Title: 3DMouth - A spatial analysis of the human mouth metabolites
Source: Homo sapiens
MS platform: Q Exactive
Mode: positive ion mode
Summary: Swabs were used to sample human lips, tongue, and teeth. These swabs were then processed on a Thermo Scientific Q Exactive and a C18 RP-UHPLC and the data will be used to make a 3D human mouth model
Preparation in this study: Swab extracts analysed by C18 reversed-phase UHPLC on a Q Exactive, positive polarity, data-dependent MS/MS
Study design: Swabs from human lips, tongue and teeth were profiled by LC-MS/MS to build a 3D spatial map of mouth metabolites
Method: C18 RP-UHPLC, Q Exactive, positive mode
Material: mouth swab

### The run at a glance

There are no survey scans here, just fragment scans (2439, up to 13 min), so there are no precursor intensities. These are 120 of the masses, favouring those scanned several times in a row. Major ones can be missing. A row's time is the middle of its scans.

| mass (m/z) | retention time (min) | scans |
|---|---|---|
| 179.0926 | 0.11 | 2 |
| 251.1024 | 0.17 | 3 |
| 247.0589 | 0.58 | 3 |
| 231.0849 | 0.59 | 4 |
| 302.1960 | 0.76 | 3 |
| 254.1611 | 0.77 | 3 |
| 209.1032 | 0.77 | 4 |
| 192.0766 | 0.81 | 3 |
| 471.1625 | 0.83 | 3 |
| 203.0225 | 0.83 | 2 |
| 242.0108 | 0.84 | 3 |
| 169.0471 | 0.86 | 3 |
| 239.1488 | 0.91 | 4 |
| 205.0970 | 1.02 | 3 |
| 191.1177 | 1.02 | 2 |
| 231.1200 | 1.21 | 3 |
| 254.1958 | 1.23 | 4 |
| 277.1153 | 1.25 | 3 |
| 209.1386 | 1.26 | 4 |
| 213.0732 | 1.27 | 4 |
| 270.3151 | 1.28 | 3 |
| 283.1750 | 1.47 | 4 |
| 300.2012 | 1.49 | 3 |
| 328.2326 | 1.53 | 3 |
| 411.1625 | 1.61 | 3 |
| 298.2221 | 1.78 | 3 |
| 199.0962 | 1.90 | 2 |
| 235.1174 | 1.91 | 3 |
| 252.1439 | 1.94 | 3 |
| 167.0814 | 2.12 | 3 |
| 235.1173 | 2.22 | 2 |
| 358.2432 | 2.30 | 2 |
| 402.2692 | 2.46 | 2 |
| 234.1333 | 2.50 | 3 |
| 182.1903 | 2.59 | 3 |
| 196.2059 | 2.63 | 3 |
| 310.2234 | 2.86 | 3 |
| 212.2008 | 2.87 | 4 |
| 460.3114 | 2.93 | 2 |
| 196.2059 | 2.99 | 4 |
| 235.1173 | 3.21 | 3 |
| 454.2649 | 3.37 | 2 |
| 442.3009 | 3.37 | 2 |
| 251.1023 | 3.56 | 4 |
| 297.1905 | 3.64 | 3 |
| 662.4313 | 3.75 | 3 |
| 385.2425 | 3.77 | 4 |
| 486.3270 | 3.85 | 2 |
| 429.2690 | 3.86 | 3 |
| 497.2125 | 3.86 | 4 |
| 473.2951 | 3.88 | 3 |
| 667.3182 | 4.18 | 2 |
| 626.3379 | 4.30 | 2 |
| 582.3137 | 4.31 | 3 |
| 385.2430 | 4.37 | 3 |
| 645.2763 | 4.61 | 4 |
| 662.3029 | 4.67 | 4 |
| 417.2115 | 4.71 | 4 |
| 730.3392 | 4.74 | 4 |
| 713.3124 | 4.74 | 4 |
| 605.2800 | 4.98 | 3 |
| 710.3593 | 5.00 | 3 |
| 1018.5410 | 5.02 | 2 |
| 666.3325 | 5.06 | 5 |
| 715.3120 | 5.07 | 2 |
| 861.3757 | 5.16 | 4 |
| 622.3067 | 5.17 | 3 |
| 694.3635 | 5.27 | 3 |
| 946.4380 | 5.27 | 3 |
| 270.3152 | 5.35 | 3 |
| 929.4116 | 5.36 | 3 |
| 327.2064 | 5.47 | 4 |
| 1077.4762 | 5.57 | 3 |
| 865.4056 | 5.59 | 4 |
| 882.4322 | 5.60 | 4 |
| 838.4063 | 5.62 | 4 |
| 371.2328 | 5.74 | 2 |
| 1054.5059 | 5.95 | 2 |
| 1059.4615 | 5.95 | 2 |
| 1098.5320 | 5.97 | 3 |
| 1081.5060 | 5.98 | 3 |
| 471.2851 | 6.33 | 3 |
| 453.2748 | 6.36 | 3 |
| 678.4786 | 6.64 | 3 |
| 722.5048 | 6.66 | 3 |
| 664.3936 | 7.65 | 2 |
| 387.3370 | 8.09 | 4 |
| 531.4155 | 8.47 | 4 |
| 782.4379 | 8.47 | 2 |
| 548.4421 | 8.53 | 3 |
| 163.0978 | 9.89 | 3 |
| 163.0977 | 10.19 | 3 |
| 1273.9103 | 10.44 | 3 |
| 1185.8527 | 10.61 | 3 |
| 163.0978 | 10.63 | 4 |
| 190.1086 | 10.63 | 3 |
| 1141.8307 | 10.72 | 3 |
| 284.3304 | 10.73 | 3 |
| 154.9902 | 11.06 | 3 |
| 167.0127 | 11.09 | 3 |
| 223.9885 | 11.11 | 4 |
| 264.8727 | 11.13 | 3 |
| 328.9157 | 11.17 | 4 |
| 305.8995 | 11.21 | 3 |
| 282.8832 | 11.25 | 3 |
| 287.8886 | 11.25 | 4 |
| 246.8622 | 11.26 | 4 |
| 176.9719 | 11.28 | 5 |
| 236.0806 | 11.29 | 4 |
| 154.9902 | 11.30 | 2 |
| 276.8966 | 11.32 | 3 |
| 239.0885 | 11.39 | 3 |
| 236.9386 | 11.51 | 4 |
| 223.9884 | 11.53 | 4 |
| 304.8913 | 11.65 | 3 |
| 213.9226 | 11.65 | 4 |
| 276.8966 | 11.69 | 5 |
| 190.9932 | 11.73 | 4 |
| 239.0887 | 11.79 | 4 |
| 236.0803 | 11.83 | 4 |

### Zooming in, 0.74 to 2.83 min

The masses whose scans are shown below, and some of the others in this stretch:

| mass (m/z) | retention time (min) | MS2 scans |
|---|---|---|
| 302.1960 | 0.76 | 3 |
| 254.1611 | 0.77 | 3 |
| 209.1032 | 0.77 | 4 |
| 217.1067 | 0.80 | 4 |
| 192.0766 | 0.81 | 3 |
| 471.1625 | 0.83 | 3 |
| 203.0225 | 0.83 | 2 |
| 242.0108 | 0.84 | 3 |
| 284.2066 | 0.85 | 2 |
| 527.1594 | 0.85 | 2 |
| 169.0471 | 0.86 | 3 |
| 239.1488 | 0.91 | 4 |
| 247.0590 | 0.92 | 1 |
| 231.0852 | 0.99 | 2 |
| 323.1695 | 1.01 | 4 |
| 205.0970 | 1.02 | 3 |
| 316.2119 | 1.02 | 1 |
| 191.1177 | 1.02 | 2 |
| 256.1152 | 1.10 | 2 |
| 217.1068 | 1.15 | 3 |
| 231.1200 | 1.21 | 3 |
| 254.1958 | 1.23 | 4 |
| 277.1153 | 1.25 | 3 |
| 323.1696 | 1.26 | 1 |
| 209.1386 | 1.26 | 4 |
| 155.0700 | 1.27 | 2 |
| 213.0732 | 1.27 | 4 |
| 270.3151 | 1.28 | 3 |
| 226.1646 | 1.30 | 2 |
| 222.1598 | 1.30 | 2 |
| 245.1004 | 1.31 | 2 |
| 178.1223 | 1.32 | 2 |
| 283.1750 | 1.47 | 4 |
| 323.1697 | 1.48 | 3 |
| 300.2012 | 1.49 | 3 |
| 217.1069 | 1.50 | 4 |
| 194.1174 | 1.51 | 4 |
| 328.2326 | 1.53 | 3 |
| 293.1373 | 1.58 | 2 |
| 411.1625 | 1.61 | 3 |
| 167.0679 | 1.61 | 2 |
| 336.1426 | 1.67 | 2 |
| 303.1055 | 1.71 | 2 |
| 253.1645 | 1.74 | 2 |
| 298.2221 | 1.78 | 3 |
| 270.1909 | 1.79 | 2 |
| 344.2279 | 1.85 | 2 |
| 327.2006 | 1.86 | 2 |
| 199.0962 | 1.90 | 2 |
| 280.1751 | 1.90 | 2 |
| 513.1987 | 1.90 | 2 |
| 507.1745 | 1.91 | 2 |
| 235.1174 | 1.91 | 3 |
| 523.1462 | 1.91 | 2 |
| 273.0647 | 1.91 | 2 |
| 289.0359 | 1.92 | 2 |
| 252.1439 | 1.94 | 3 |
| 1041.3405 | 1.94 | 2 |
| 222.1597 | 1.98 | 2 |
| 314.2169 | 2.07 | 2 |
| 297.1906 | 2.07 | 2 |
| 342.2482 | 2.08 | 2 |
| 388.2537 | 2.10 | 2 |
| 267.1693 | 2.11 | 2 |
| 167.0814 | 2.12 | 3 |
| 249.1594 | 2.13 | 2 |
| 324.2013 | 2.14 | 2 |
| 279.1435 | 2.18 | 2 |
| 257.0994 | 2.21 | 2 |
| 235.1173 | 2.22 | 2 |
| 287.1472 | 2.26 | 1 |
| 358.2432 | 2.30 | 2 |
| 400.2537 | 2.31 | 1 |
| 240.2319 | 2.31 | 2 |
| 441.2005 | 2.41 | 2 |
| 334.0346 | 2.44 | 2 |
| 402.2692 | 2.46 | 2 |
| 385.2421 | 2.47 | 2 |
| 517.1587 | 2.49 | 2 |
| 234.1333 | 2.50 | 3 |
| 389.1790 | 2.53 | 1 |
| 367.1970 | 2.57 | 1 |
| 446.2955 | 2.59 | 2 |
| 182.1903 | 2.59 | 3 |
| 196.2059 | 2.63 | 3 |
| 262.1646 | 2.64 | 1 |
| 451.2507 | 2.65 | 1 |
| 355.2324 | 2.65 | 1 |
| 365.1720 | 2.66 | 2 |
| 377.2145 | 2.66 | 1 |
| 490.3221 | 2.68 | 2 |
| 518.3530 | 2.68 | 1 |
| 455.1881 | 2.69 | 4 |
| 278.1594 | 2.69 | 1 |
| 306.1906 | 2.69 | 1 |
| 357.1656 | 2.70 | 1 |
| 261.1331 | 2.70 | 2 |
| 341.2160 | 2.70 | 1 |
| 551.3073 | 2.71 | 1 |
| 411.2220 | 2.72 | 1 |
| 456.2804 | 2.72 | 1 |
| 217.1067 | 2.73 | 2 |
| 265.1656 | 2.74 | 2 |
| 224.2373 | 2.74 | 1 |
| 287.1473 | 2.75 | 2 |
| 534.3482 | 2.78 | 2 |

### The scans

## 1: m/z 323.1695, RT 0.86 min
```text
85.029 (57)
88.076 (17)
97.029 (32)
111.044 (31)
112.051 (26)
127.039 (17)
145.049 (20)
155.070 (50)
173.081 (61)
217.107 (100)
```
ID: Ion formula C14H27O8+; adduct and structure open. Class: Fatty Acyls.
Annotated peaks: m/z 145.049 C6H9O4+ | m/z 127.039 C6H7O3+ | m/z 111.044 C6H7O2+ | m/z 97.029 C5H5O2+ | m/z 85.029 C4H5O2+

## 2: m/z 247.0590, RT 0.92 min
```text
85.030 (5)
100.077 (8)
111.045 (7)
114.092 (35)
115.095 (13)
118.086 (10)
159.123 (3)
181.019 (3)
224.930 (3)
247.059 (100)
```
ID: Ion formula C9H12KN4O2+; adduct and structure open. Another ion of the same compound would help confirm this.
Annotated peaks: m/z 247.059 C9H12KN4O2+ precursor | m/z 114.092 C6H12NO+ | m/z 111.045 C6H7O2+ | m/z 100.077 C5H10NO+ | m/z 85.030 C4H5O2+

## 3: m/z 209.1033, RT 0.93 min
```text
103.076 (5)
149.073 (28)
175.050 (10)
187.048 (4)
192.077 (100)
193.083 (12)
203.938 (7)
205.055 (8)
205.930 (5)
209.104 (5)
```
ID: Ion formula C9H13N4O2+; adduct and structure open.
Annotated peaks: m/z 209.104 C9H13N4O2+ precursor | m/z 192.077 C9H10N3O2+ (loss of NH3) | m/z 149.073 C8H9N2O+ (loss of CH4N2O) | m/z 103.076 C5H11O2+
Candidates, with the chance of each: [3-(carbamoylamino)-4-methylphenyl]urea, Cc1ccc(NC(N)=O)cc1NC(N)=O as [M+H]+ 0.19 | [3-(carbamoylamino)-2-methylphenyl]urea, Cc1c(NC(N)=O)cccc1NC(N)=O as [M+H]+ 0.06 | (3-isocyanato-4-methylphenyl)urea, Cc1ccc(NC(N)=O)cc1N=C=O as [M+NH4]+ 0.05 | not listed 0.70

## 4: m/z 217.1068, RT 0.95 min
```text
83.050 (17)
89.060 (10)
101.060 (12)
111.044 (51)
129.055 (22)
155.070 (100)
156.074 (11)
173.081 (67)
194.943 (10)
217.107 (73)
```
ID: Ion formula C10H17O5+; adduct and structure open. Possibly formed in the source.
Annotated peaks: m/z 129.055 C6H9O3+ (loss of C4H8O2) | m/z 111.044 C6H7O2+ | m/z 101.060 C5H9O2+ | m/z 89.060 C4H9O2+ | m/z 83.050 C5H7O+

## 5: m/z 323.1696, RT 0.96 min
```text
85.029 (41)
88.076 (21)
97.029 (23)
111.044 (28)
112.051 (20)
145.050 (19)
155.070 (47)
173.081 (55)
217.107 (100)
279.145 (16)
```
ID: Ion formula C14H27O8+; adduct and structure open.
Annotated peaks: m/z 279.145 C12H23O7+ (loss of C2H4O) | m/z 145.050 C6H9O4+ | m/z 111.044 C6H7O2+ | m/z 97.029 C5H5O2+ | m/z 85.029 C4H5O2+

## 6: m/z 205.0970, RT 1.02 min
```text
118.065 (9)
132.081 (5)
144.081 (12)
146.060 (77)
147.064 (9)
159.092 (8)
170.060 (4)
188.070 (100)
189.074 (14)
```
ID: [M+H]+ of Tryptophan (C11H12N2O2); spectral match. NC(Cc1c[nH]c2ccccc12)C(=O)O Ambiguous: O=C(O)CNCc1c[nH]c2ccccc12 fits too. (Organoheterocyclic compounds > Indoles and derivatives).
Annotated peaks: m/z 188.070 C11H10NO2+ (loss of NH3) | m/z 170.060 C11H8NO+ (loss of H2O + NH3) | m/z 159.092 C10H11N2+ (loss of CH2O2) | m/z 146.060 C9H8NO+ (loss of C2H5NO) | m/z 144.081 C10H10N+ (loss of CH3NO2) | m/z 132.081 C9H10N+ (loss of C2H3NO2) | m/z 118.065 C8H8N+ (loss of C3H5NO2)

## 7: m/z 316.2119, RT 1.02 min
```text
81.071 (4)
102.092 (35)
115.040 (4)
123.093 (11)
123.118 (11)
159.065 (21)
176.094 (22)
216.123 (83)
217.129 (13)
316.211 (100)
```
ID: Likely formula C16H29NO5 ([M+H]+, ion C16H30NO5+).
Annotated peaks: m/z 316.211 C16H30NO5+ precursor | m/z 216.123 C10H18NO4+ | m/z 176.094 C7H14NO4+ | m/z 159.065 C7H11O4+ | m/z 123.118 C9H15+ | m/z 115.040 C5H7O3+ | m/z 102.092 C5H12NO+ | m/z 81.071 C6H9+
Candidates for C16H29NO5 [M+H]+, with the chance of each: COC(=O)CCC(=O)OCCN1C(C)(C)CC(O)CC1(C)C 0.37 | C=C(CC(=O)OC)OOCCN1C(C)(C)CC(O)CC1(C)C 0.04 | CC1(C)CC(O)CC(C)(C)N1CCOC(=O)CCCC(=O)O (in silico) 0.03 | not listed 0.56

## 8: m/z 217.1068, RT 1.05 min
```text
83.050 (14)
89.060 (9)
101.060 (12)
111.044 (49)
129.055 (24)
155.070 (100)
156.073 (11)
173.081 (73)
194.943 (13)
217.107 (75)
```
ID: Ion formula C10H17O5+; adduct and structure open. Possibly formed in the source.
Annotated peaks: m/z 129.055 C6H9O3+ (loss of C4H8O2) | m/z 111.044 C6H7O2+ | m/z 101.060 C5H9O2+ | m/z 89.060 C4H9O2+ | m/z 83.050 C5H7O+

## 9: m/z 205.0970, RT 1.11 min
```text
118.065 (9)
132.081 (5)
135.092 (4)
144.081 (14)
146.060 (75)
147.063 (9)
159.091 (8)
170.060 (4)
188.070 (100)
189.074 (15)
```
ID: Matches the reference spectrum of Tryptophan. Formula C11H12N2O2, ion [M+H]+, structure c1[nH]c2ccccc2c1CC(N)C(=O)O. Ambiguous: O=C(O)CNCc1c[nH]c2ccccc12 fits too. Class: Organoheterocyclic compounds > Indoles and derivatives.
Annotated peaks: m/z 188.070 C11H10NO2+ (loss of NH3) | m/z 170.060 C11H8NO+ (loss of H2O + NH3) | m/z 159.091 C10H11N2+ (loss of CH2O2) | m/z 146.060 C9H8NO+ (loss of C2H5NO) | m/z 144.081 C10H10N+ (loss of CH3NO2) | m/z 132.081 C9H10N+ (loss of C2H3NO2) | m/z 118.065 C8H8N+ (loss of C3H5NO2)

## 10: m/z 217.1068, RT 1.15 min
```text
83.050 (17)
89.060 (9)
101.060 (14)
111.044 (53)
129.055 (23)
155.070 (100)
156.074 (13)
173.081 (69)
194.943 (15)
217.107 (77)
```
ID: Ion formula C10H17O5+; adduct and structure open. Possibly formed in the source.
Annotated peaks: m/z 129.055 C6H9O3+ (loss of C4H8O2) | m/z 111.044 C6H7O2+ | m/z 101.060 C5H9O2+ | m/z 89.060 C4H9O2+ | m/z 83.050 C5H7O+

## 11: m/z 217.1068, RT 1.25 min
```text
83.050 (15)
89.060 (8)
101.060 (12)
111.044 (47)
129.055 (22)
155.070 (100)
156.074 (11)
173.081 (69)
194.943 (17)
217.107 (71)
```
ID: Ion formula C10H17O5+; adduct and structure open.
Annotated peaks: m/z 129.055 C6H9O3+ (loss of C4H8O2) | m/z 111.044 C6H7O2+ | m/z 101.060 C5H9O2+ | m/z 89.060 C4H9O2+ | m/z 83.050 C5H7O+

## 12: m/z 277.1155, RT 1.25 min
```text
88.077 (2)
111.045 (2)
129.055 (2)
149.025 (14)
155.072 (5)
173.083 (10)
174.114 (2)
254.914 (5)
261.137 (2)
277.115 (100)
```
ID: Likely formula C12H18N2O4 ([M+Na]+, ion C12H18N2NaO4+). Another ion of the same compound would help confirm this.
Annotated peaks: m/z 277.115 C12H18N2NaO4+ precursor | m/z 174.114 C8H16NO3+ | m/z 149.025 C8H5O3+ | m/z 129.055 C6H9O3+ | m/z 111.045 C6H7O2+ | m/z 88.077 C4H10NO+

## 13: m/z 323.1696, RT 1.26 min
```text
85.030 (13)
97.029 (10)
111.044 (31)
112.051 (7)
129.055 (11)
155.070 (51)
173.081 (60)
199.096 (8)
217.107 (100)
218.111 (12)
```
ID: Ion formula C14H27O8+; adduct and structure open. Class: Fatty Acyls.
Annotated peaks: m/z 129.055 C6H9O3+ | m/z 111.044 C6H7O2+ | m/z 97.029 C5H5O2+ | m/z 85.030 C4H5O2+

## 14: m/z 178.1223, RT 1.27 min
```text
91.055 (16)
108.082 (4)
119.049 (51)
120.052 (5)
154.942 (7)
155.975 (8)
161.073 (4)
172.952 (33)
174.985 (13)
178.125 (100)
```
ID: Ion formula C11H16NO+; adduct and structure open.
Annotated peaks: m/z 178.125 C11H16NO+ precursor | m/z 119.049 C8H7O+ (loss of C3H9N) | m/z 108.082 C7H10N+ (loss of C4H6O) | m/z 91.055 C7H7+ (loss of C4H9NO)

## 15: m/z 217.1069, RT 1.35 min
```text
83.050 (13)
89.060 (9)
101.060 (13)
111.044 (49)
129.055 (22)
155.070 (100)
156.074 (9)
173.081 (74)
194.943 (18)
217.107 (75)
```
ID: Ion formula C10H17O5+; adduct and structure open.
Annotated peaks: m/z 129.055 C6H9O3+ (loss of C4H8O2) | m/z 111.044 C6H7O2+ | m/z 101.060 C5H9O2+ | m/z 89.060 C4H9O2+ | m/z 83.050 C5H7O+

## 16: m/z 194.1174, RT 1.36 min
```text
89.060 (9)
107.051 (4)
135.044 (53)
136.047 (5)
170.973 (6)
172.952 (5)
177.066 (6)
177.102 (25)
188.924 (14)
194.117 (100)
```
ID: Ion formula C11H16NO2+; adduct and structure open.
Annotated peaks: m/z 194.117 C11H16NO2+ precursor | m/z 135.044 C8H7O2+ (loss of C3H9N) | m/z 107.051 C7H7O+ (loss of C4H9NO)

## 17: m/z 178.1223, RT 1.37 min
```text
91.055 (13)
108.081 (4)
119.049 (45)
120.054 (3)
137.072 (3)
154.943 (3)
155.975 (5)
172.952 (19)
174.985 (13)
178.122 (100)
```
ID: Ion formula C11H16NO+; adduct and structure open.
Annotated peaks: m/z 178.122 C11H16NO+ precursor | m/z 119.049 C8H7O+ (loss of C3H9N) | m/z 108.081 C7H10N+ (loss of C4H6O) | m/z 91.055 C7H7+ (loss of C4H9NO)

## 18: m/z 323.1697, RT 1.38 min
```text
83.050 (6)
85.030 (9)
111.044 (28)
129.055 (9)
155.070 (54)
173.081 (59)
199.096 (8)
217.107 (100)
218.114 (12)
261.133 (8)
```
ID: Ion formula C14H27O8+; adduct and structure open. Class: Fatty Acyls.
Annotated peaks: m/z 261.133 C12H21O6+ (loss of C2H6O2) | m/z 129.055 C6H9O3+ | m/z 111.044 C6H7O2+ | m/z 85.030 C4H5O2+ | m/z 83.050 C5H7O+

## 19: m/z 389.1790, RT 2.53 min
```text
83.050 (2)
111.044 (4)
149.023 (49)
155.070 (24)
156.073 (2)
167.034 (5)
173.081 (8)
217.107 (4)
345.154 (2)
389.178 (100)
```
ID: Likely formula C16H30O9 ([M+Na]+, ion C16H30NaO9+). Another ion of the same compound would help confirm this.
Annotated peaks: m/z 389.178 C16H30NaO9+ precursor | m/z 149.023 C8H5O3+ | m/z 111.044 C6H7O2+ | m/z 83.050 C5H7O+

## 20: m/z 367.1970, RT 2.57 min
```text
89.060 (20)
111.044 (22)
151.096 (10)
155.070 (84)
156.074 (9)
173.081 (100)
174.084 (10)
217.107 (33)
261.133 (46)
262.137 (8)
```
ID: Likely formula C16H30O9 ([M+H]+, ion C16H31O9+).
Annotated peaks: m/z 261.133 C12H21O6+ | m/z 151.096 C6H15O4+ | m/z 111.044 C6H7O2+ | m/z 89.060 C4H9O2+
Candidates for C16H30O9 [M+H]+, with the chance of each: O=C(O)CCCCC(=O)OCCOCCOCCOCCOCCO 0.16 | O=C(CCCCC(=O)OCCOCCOCCO)OCCOCCO (in silico) 0.06 | not listed 0.78

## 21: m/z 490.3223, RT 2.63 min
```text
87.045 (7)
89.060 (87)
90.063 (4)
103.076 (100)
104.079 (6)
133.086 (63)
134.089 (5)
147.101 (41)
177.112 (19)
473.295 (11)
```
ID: [M+NH4]+ of C21H44O11, probably COCCOCCOCCOCCOCCOCCOCCOCCOCCOCCO. Class: Organooxygen compounds.
Annotated peaks: m/z 473.295 C21H45O11+ (loss of NH3) | m/z 177.112 C8H17O4+ | m/z 147.101 C7H15O3+ (piece *CCOCCOCCOC) | m/z 103.076 C5H11O2+ (piece *CCOCCOC) | m/z 89.060 C4H9O2+ | m/z 87.045 C4H7O2+
Candidates for C21H44O11 [M+NH4]+, with the chance of each: COCCOCCOCCOCCOCCOCCOCCOCCOCCOCCO 0.75 | not listed 0.25

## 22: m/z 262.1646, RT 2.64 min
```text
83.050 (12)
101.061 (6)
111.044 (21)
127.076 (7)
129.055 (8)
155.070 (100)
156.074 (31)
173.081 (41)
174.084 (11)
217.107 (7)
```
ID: Tentative composition C12H24NO5+. A better scan would help confirm this. Some main peaks are unassigned, so the spectrum may be mixed.

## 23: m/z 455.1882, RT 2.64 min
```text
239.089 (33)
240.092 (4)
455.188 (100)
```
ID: Tentative composition C20H32NaO10+. Another ion of the same compound would help confirm this.

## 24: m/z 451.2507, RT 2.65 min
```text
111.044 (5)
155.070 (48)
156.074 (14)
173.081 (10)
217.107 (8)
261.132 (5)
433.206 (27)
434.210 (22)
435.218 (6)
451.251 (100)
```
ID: [M+Na]+ of C19H40O10, probably nonaethylene glycol monomethyl ether, COCCOCCOCCOCCOCCOCCOCCOCCOCCO. Class: Organooxygen compounds. Another ion of the same compound would help confirm this.
Annotated peaks: m/z 451.251 C19H40NaO10+ precursor | m/z 435.218 C18H36NaO10+ (loss of CH4) | m/z 261.132 C10H22NaO6+ | m/z 111.044 C6H7O2+

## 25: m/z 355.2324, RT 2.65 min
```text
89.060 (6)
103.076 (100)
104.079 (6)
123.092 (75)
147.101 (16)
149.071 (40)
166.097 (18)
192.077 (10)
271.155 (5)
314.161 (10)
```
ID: Tentatively COCCOCCOCCOCCOCCOCCOCCOC (C16H34O8, [M+H]+).

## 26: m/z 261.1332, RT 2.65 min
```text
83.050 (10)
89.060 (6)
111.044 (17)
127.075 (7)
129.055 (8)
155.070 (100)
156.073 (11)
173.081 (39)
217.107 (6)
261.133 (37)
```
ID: Tentative composition C12H21O6+. Possibly formed in the source.
Annotated peaks: m/z 261.133 C12H21O6+ precursor | m/z 129.055 C6H9O3+ | m/z 127.075 C7H11O2+ | m/z 111.044 C6H7O2+ | m/z 89.060 C4H9O2+ | m/z 83.050 C5H7O+

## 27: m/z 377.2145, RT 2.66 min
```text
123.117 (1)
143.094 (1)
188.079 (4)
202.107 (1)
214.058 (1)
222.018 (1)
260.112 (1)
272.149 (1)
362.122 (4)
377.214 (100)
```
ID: Elutes with scan 25, and the two masses fit one molecule, C16H34O8, as [M+H]+ there and [M+Na]+ here. That would make the ion C16H34NaO8+.

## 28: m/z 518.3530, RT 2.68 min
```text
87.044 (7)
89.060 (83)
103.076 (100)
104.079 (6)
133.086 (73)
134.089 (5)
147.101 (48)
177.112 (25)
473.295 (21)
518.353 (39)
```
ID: Precursor loses C2H7N to 473.295. Fragments with one fitting formula: 89.060 C4H9O2+, 87.044 C4H7O2+. Often a marker: 89.060 (polyethylene glycol unit); isomers are possible. No confident formula. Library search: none.

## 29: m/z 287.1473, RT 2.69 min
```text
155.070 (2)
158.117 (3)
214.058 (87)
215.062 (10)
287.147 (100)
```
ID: Tentative composition C13H20N4NaO2+. Another ion of the same compound would help confirm this.
Annotated peaks: m/z 287.147 C13H20N4NaO2+ precursor | m/z 214.058 C9H9N3NaO2+ (loss of C4H11N)

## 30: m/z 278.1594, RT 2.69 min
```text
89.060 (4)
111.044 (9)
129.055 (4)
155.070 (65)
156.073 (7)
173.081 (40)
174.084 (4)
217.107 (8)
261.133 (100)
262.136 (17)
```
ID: Tentatively 1,4,7,10-tetraoxacyclohexadecane-11,16-dione, O=C1CCCCC(=O)OCCOCCOCCO1 (C12H20O6, [M+NH4]+).
Annotated peaks: m/z 261.133 C12H21O6+ (loss of NH3) | m/z 111.044 C6H7O2+ | m/z 89.060 C4H9O2+
Candidates for C12H20O6 [M+NH4]+, with the chance of each: 1,4,7,10-tetraoxacyclohexadecane-11,16-dione, O=C1CCCCC(=O)OCCOCCOCCO1 0.61 | not listed 0.39

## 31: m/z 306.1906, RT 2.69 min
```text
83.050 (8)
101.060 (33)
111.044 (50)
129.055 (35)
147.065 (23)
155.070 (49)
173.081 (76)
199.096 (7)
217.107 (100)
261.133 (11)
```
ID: Tentative composition C15H24N5O2+. Another ion of the same compound would help confirm this.
Annotated peaks: m/z 261.133 C13H17N4O2+ (loss of C2H7N) | m/z 147.065 C7H7N4+ | m/z 111.044 C6H7O2+ | m/z 101.060 C5H9O2+ | m/z 83.050 C5H7O+

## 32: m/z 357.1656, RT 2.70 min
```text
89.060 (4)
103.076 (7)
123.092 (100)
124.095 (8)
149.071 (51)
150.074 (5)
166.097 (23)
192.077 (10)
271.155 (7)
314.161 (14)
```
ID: Tentative composition C17H21N6O3+.
Annotated peaks: m/z 314.161 C16H20N5O2+ (loss of HNCO) | m/z 192.077 C9H10N3O2+ | m/z 166.097 C8H12N3O+ | m/z 149.071 C8H9N2O+ | m/z 123.092 C7H11N2+ | m/z 103.076 C5H11O2+

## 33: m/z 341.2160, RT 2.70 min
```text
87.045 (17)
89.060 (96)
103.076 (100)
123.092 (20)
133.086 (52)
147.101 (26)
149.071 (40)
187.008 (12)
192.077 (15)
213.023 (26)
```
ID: Likely formula C15H32O8 ([M+H]+, ion C15H33O8+). Class: Organooxygen compounds.
Annotated peaks: m/z 147.101 C7H15O3+ | m/z 103.076 C5H11O2+ | m/z 89.060 C4H9O2+ | m/z 87.045 C4H7O2+
Candidates for C15H32O8 [M+H]+, with the chance of each: COCCOCCOCCOCCOCCOCCOCCO 0.27 | not listed 0.73

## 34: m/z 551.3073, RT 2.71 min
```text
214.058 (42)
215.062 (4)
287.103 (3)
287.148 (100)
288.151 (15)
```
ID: Likely formula C13H20N4O2 ([2M+Na]+, ion C26H40N8NaO4+). Class: Benzene and substituted derivatives. Another ion of the same compound would help confirm this.

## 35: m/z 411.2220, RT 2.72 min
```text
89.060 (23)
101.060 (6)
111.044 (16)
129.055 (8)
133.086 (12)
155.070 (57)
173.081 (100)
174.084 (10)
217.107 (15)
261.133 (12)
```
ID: Tentatively O=C(O)CCCCC(=O)OCCOCCOCCOCCOCCOCCO or a related isomer (C18H34O10, [M+H]+).
Annotated peaks: m/z 261.133 C12H21O6+ | m/z 129.055 C6H9O3+ | m/z 111.044 C6H7O2+ | m/z 101.060 C5H9O2+ | m/z 89.060 C4H9O2+
Candidates for C18H34O10 [M+H]+, with the chance of each: O=C(O)CCCCC(=O)OCCOCCOCCOCCOCCOCCO 0.37 | bis[2-[2-(2-hydroxyethoxy)ethoxy]ethyl] hexanedioate, O=C(CCCCC(=O)OCCOCCOCCO)OCCOCCOCCO 0.14 | not listed 0.49

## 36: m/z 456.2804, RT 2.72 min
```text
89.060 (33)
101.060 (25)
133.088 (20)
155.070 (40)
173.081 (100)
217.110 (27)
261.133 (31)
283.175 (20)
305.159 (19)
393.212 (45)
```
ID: Ion formula C20H42NO10+; adduct and structure open.
Annotated peaks: m/z 393.212 C18H33O9+ | m/z 283.175 C12H27O7+ | m/z 101.060 C5H9O2+ | m/z 89.060 C4H9O2+

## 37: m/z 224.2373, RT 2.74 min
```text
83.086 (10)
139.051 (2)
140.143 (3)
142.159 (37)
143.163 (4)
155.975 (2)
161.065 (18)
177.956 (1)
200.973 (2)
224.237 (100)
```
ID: Likely formula C15H29N ([M+H]+, ion C15H30N+). Class: Organonitrogen compounds.
Annotated peaks: m/z 224.237 C15H30N+ precursor | m/z 142.159 C9H20N+ (loss of C6H10) | m/z 140.143 C9H18N+ (loss of C6H12) | m/z 83.086 C6H11+

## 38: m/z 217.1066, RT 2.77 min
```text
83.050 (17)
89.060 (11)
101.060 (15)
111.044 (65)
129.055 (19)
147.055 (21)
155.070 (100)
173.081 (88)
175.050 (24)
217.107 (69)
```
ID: Tentative composition C10H17O5+. Possibly formed in the source.
Annotated peaks: m/z 129.055 C6H9O3+ (loss of C4H8O2) | m/z 111.044 C6H7O2+ | m/z 101.060 C5H9O2+ | m/z 89.060 C4H9O2+ | m/z 83.050 C5H7O+

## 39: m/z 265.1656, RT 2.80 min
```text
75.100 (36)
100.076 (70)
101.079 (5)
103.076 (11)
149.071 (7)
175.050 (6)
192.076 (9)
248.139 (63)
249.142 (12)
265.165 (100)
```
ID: Appears at about the same time as scan 34, and together they fit one molecule, C13H20N4O2, as [2M+Na]+ there and [M+H]+ here. The ion is then C13H21N4O2+.
Annotated peaks: m/z 265.165 C13H21N4O2+ precursor | m/z 248.139 C13H18N3O2+ (loss of NH3) | m/z 192.076 C9H10N3O2+ (loss of C4H11N) | m/z 149.071 C8H9N2O+ | m/z 103.076 C5H11O2+ | m/z 100.076 C5H10NO+

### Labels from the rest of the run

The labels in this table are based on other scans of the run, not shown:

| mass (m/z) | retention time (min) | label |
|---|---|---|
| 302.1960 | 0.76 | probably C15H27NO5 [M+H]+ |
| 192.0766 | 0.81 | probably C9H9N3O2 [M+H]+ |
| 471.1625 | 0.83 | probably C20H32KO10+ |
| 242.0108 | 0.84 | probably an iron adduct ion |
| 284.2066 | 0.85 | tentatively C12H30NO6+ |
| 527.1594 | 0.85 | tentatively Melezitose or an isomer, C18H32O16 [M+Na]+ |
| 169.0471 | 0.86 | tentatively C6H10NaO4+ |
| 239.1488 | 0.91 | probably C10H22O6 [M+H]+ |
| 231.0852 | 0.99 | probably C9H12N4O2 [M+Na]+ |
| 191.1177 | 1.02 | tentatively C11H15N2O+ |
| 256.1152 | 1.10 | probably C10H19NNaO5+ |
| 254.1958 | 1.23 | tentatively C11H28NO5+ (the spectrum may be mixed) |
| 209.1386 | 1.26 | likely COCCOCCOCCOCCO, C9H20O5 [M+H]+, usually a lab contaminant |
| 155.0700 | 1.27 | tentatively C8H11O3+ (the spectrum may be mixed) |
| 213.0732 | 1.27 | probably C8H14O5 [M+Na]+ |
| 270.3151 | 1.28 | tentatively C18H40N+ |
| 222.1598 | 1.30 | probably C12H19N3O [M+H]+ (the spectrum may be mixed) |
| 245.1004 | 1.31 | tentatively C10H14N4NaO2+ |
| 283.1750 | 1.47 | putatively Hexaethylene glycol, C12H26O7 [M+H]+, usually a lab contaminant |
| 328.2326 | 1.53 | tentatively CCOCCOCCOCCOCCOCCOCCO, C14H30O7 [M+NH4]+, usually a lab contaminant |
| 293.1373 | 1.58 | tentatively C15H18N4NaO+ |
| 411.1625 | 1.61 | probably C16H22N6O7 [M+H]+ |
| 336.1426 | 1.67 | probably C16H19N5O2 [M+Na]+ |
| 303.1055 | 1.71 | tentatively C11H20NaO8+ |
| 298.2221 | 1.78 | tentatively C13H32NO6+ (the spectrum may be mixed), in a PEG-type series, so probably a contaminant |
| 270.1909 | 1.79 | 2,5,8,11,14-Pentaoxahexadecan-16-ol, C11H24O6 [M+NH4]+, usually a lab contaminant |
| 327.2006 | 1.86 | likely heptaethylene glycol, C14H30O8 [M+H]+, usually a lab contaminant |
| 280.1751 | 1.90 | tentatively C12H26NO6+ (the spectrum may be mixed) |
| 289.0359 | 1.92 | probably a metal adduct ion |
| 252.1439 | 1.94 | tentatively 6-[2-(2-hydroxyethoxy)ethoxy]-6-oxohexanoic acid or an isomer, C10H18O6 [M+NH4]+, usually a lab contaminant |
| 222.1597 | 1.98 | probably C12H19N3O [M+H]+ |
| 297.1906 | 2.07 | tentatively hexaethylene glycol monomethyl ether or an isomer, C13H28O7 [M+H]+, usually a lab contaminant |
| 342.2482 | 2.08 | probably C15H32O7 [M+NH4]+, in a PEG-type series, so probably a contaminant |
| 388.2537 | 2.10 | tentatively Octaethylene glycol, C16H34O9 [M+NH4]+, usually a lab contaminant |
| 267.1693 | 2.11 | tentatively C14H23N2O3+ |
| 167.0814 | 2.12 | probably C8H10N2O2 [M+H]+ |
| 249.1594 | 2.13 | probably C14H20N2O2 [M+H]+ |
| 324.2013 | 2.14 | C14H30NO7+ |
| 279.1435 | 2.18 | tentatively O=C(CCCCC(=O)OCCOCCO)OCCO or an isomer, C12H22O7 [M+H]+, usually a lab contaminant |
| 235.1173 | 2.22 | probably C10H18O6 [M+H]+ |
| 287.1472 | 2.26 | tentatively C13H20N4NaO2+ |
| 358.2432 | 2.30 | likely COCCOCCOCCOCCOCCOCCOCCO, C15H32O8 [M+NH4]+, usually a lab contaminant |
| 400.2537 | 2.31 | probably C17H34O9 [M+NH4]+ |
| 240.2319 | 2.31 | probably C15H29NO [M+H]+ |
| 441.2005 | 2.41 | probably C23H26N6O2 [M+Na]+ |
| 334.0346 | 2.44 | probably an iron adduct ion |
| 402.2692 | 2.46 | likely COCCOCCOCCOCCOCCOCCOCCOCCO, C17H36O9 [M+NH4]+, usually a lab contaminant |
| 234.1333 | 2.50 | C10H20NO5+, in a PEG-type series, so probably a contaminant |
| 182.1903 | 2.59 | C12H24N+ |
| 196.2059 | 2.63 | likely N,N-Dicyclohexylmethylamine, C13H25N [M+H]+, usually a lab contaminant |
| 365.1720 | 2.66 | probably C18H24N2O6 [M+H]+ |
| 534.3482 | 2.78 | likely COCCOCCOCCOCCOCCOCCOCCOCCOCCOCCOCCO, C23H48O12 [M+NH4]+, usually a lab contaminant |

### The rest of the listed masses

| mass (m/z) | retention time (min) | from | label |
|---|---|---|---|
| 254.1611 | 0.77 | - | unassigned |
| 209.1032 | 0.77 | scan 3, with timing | probably [M+NH4]+ of the molecule that gives 192.0766 (C9H9N3O2) |
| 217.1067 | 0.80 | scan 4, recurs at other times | C10H17O5+ (perhaps background, or a peak's tail) |
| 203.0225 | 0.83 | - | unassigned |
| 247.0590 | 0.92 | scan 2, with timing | probably [M+K]+ of the molecule that gives 231.0852 (C9H12N4O2) |
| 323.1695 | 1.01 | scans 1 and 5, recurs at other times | C14H27O8+ (perhaps background, or a peak's tail) |
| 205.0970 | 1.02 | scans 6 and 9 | putatively Tryptophan or an isomer, C11H12N2O2 [M+H]+ |
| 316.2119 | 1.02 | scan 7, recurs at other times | probably C16H29NO5 [M+H]+ (perhaps background, or a peak's tail) |
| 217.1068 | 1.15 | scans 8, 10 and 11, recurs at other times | C10H17O5+ (perhaps background, or a peak's tail) |
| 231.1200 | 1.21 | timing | probably [M+Na]+ of the molecule that gives 209.1386 (likely COCCOCCOCCOCCO), usually a lab contaminant |
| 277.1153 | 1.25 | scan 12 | probably C12H18N2O4 [M+Na]+ |
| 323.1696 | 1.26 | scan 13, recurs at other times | C14H27O8+ (perhaps background, or a peak's tail) |
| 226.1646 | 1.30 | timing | probably [M+NH4]+ of the molecule that gives 209.1386 (likely COCCOCCOCCOCCO), usually a lab contaminant |
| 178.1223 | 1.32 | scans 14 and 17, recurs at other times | C11H16NO+ (perhaps background, or a peak's tail) |
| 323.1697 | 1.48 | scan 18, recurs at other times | C14H27O8+ (perhaps background, or a peak's tail) |
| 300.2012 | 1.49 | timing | probably [M+NH4]+ of the molecule that gives 283.1750 (putatively Hexaethylene glycol), usually a lab contaminant |
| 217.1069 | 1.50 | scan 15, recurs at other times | C10H17O5+ (perhaps background, or a peak's tail) |
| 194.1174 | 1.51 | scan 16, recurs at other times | C11H16NO2+ (perhaps background, or a peak's tail) |
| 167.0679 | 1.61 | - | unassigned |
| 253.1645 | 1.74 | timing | probably [M+H]+ of the molecule that gives 270.1909 (2,5,8,11,14-Pentaoxahexadecan-16-ol), usually a lab contaminant |
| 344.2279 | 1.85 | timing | probably [M+NH4]+ of the molecule that gives 327.2006 (likely heptaethylene glycol), usually a lab contaminant |
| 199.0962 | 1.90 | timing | probably [M+H-2H2O]+ of the molecule that gives 252.1439 (C10H18O6), usually a lab contaminant |
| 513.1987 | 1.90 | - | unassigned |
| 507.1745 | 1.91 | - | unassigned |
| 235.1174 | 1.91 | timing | probably [M+H]+ of the molecule that gives 252.1439 (C10H18O6), usually a lab contaminant |
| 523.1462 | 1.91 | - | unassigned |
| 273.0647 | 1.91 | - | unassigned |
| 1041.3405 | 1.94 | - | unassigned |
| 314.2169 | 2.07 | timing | probably [M+NH4]+ of the molecule that gives 297.1906 (tentatively hexaethylene glycol monomethyl ether or an isomer), usually a lab contaminant |
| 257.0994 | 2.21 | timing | probably [M+Na]+ of the molecule that gives 235.1173 (C10H18O6) |
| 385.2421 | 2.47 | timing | probably [M+H]+ of the molecule that gives 402.2692 (likely COCCOCCOCCOCCOCCOCCOCCOCCO), usually a lab contaminant |
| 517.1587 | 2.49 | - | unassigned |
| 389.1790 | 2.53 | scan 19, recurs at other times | probably C16H30O9 [M+Na]+ (perhaps background, or a peak's tail) |
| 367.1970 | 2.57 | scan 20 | probably C16H30O9 [M+H]+ |
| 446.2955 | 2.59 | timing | probably [M+NH4]+ of the molecule that gives 451.2507 (likely nonaethylene glycol monomethyl ether), usually a lab contaminant |
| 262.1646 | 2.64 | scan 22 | tentatively C12H24NO5+ (the spectrum may be mixed), in a PEG-type series, so probably a contaminant |
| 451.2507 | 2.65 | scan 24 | likely nonaethylene glycol monomethyl ether, C19H40O10 [M+Na]+, usually a lab contaminant |
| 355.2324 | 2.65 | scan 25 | tentatively COCCOCCOCCOCCOCCOCCOCCOC, C16H34O8 [M+H]+, usually a lab contaminant |
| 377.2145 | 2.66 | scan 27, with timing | probably [M+Na]+ of the molecule that gives 355.2324 (tentatively COCCOCCOCCOCCOCCOCCOCCOC), usually a lab contaminant |
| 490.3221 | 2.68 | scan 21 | likely COCCOCCOCCOCCOCCOCCOCCOCCOCCOCCO, C21H44O11 [M+NH4]+, usually a lab contaminant |
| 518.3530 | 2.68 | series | likely a PEG-type polymer or detergent, in a series 44.026 Da apart in neutral mass |
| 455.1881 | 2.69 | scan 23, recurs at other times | tentatively C20H32NaO10+ (perhaps background, or a peak's tail) |
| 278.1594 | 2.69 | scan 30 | tentatively 1,4,7,10-tetraoxacyclohexadecane-11,16-dione, C12H20O6 [M+NH4]+, usually a lab contaminant |
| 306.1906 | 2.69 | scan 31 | tentatively C15H24N5O2+ |
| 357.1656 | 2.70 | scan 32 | tentatively C17H21N6O3+ |
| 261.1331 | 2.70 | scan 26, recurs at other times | tentatively C12H21O6+ (perhaps background, or a peak's tail) |
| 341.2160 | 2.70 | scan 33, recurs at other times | probably C15H32O8 [M+H]+ (perhaps background, or a peak's tail) |
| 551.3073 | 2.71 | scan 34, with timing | probably [2M+Na]+ of the molecule that gives 265.1656 (C13H20N4O2) |
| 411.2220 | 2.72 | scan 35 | tentatively O=C(O)CCCCC(=O)OCCOCCOCCOCCOCCOCCO or an isomer, C18H34O10 [M+H]+, usually a lab contaminant |
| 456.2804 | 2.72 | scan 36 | C20H42NO10+ |
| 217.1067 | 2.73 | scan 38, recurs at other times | tentatively C10H17O5+ (perhaps background, or a peak's tail) |
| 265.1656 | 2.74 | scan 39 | probably C13H20N4O2 [M+H]+ |
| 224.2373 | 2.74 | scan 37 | probably C15H29N [M+H]+ |
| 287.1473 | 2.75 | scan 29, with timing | probably [M+Na]+ of the molecule that gives 265.1656 (C13H20N4O2) |

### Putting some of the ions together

- At 0.81 min, 2 masses probably come from one molecule, C9H9N3O2: 192.0766 [M+H]+ and 209.1032 [M+NH4]+.
- At 0.99 min, 2 masses probably come from one molecule, C9H12N4O2: 231.0852 [M+Na]+ and 247.0590 [M+K]+.
- At 1.26 min, 3 masses probably come from one molecule, likely COCCOCCOCCOCCO (C9H20O5), usually a lab contaminant: 209.1386 [M+H]+, 231.1200 [M+Na]+ and 226.1646 [M+NH4]+.
- At 1.47 min, 2 masses probably come from one molecule, putatively Hexaethylene glycol (C12H26O7), usually a lab contaminant: 283.1750 [M+H]+ and 300.2012 [M+NH4]+.
- At 1.79 min, 2 masses probably come from one molecule, 2,5,8,11,14-Pentaoxahexadecan-16-ol (C11H24O6), usually a lab contaminant: 270.1909 [M+NH4]+ and 253.1645 [M+H]+.
- At 1.86 min, 2 masses probably come from one molecule, likely heptaethylene glycol (C14H30O8), usually a lab contaminant: 327.2006 [M+H]+ and 344.2279 [M+NH4]+.
- At 1.94 min, 3 masses probably come from one molecule, tentatively 6-[2-(2-hydroxyethoxy)ethoxy]-6-oxohexanoic acid or an isomer (C10H18O6), usually a lab contaminant: 252.1439 [M+NH4]+, 235.1174 [M+H]+ and 199.0962 [M+H-2H2O]+.
- At 2.07 min, 2 masses probably come from one molecule, tentatively hexaethylene glycol monomethyl ether or an isomer (C13H28O7), usually a lab contaminant: 297.1906 [M+H]+ and 314.2169 [M+NH4]+.
- At 2.22 min, 2 masses probably come from one molecule, C10H18O6: 235.1173 [M+H]+ and 257.0994 [M+Na]+.
- At 2.46 min, 2 masses probably come from one molecule, likely COCCOCCOCCOCCOCCOCCOCCOCCO (C17H36O9), usually a lab contaminant: 402.2692 [M+NH4]+ and 385.2421 [M+H]+.
- At 2.65 min, 2 masses probably come from one molecule, likely nonaethylene glycol monomethyl ether (C19H40O10), usually a lab contaminant: 451.2507 [M+Na]+ and 446.2955 [M+NH4]+.
- At 2.65 min, 2 masses probably come from one molecule, tentatively COCCOCCOCCOCCOCCOCCOCCOC (C16H34O8), usually a lab contaminant: 355.2324 [M+H]+ and 377.2145 [M+Na]+.
- At 2.74 min, 3 masses probably come from one molecule, C13H20N4O2: 265.1656 [M+H]+, 287.1473 [M+Na]+ and 551.3073 [2M+Na]+.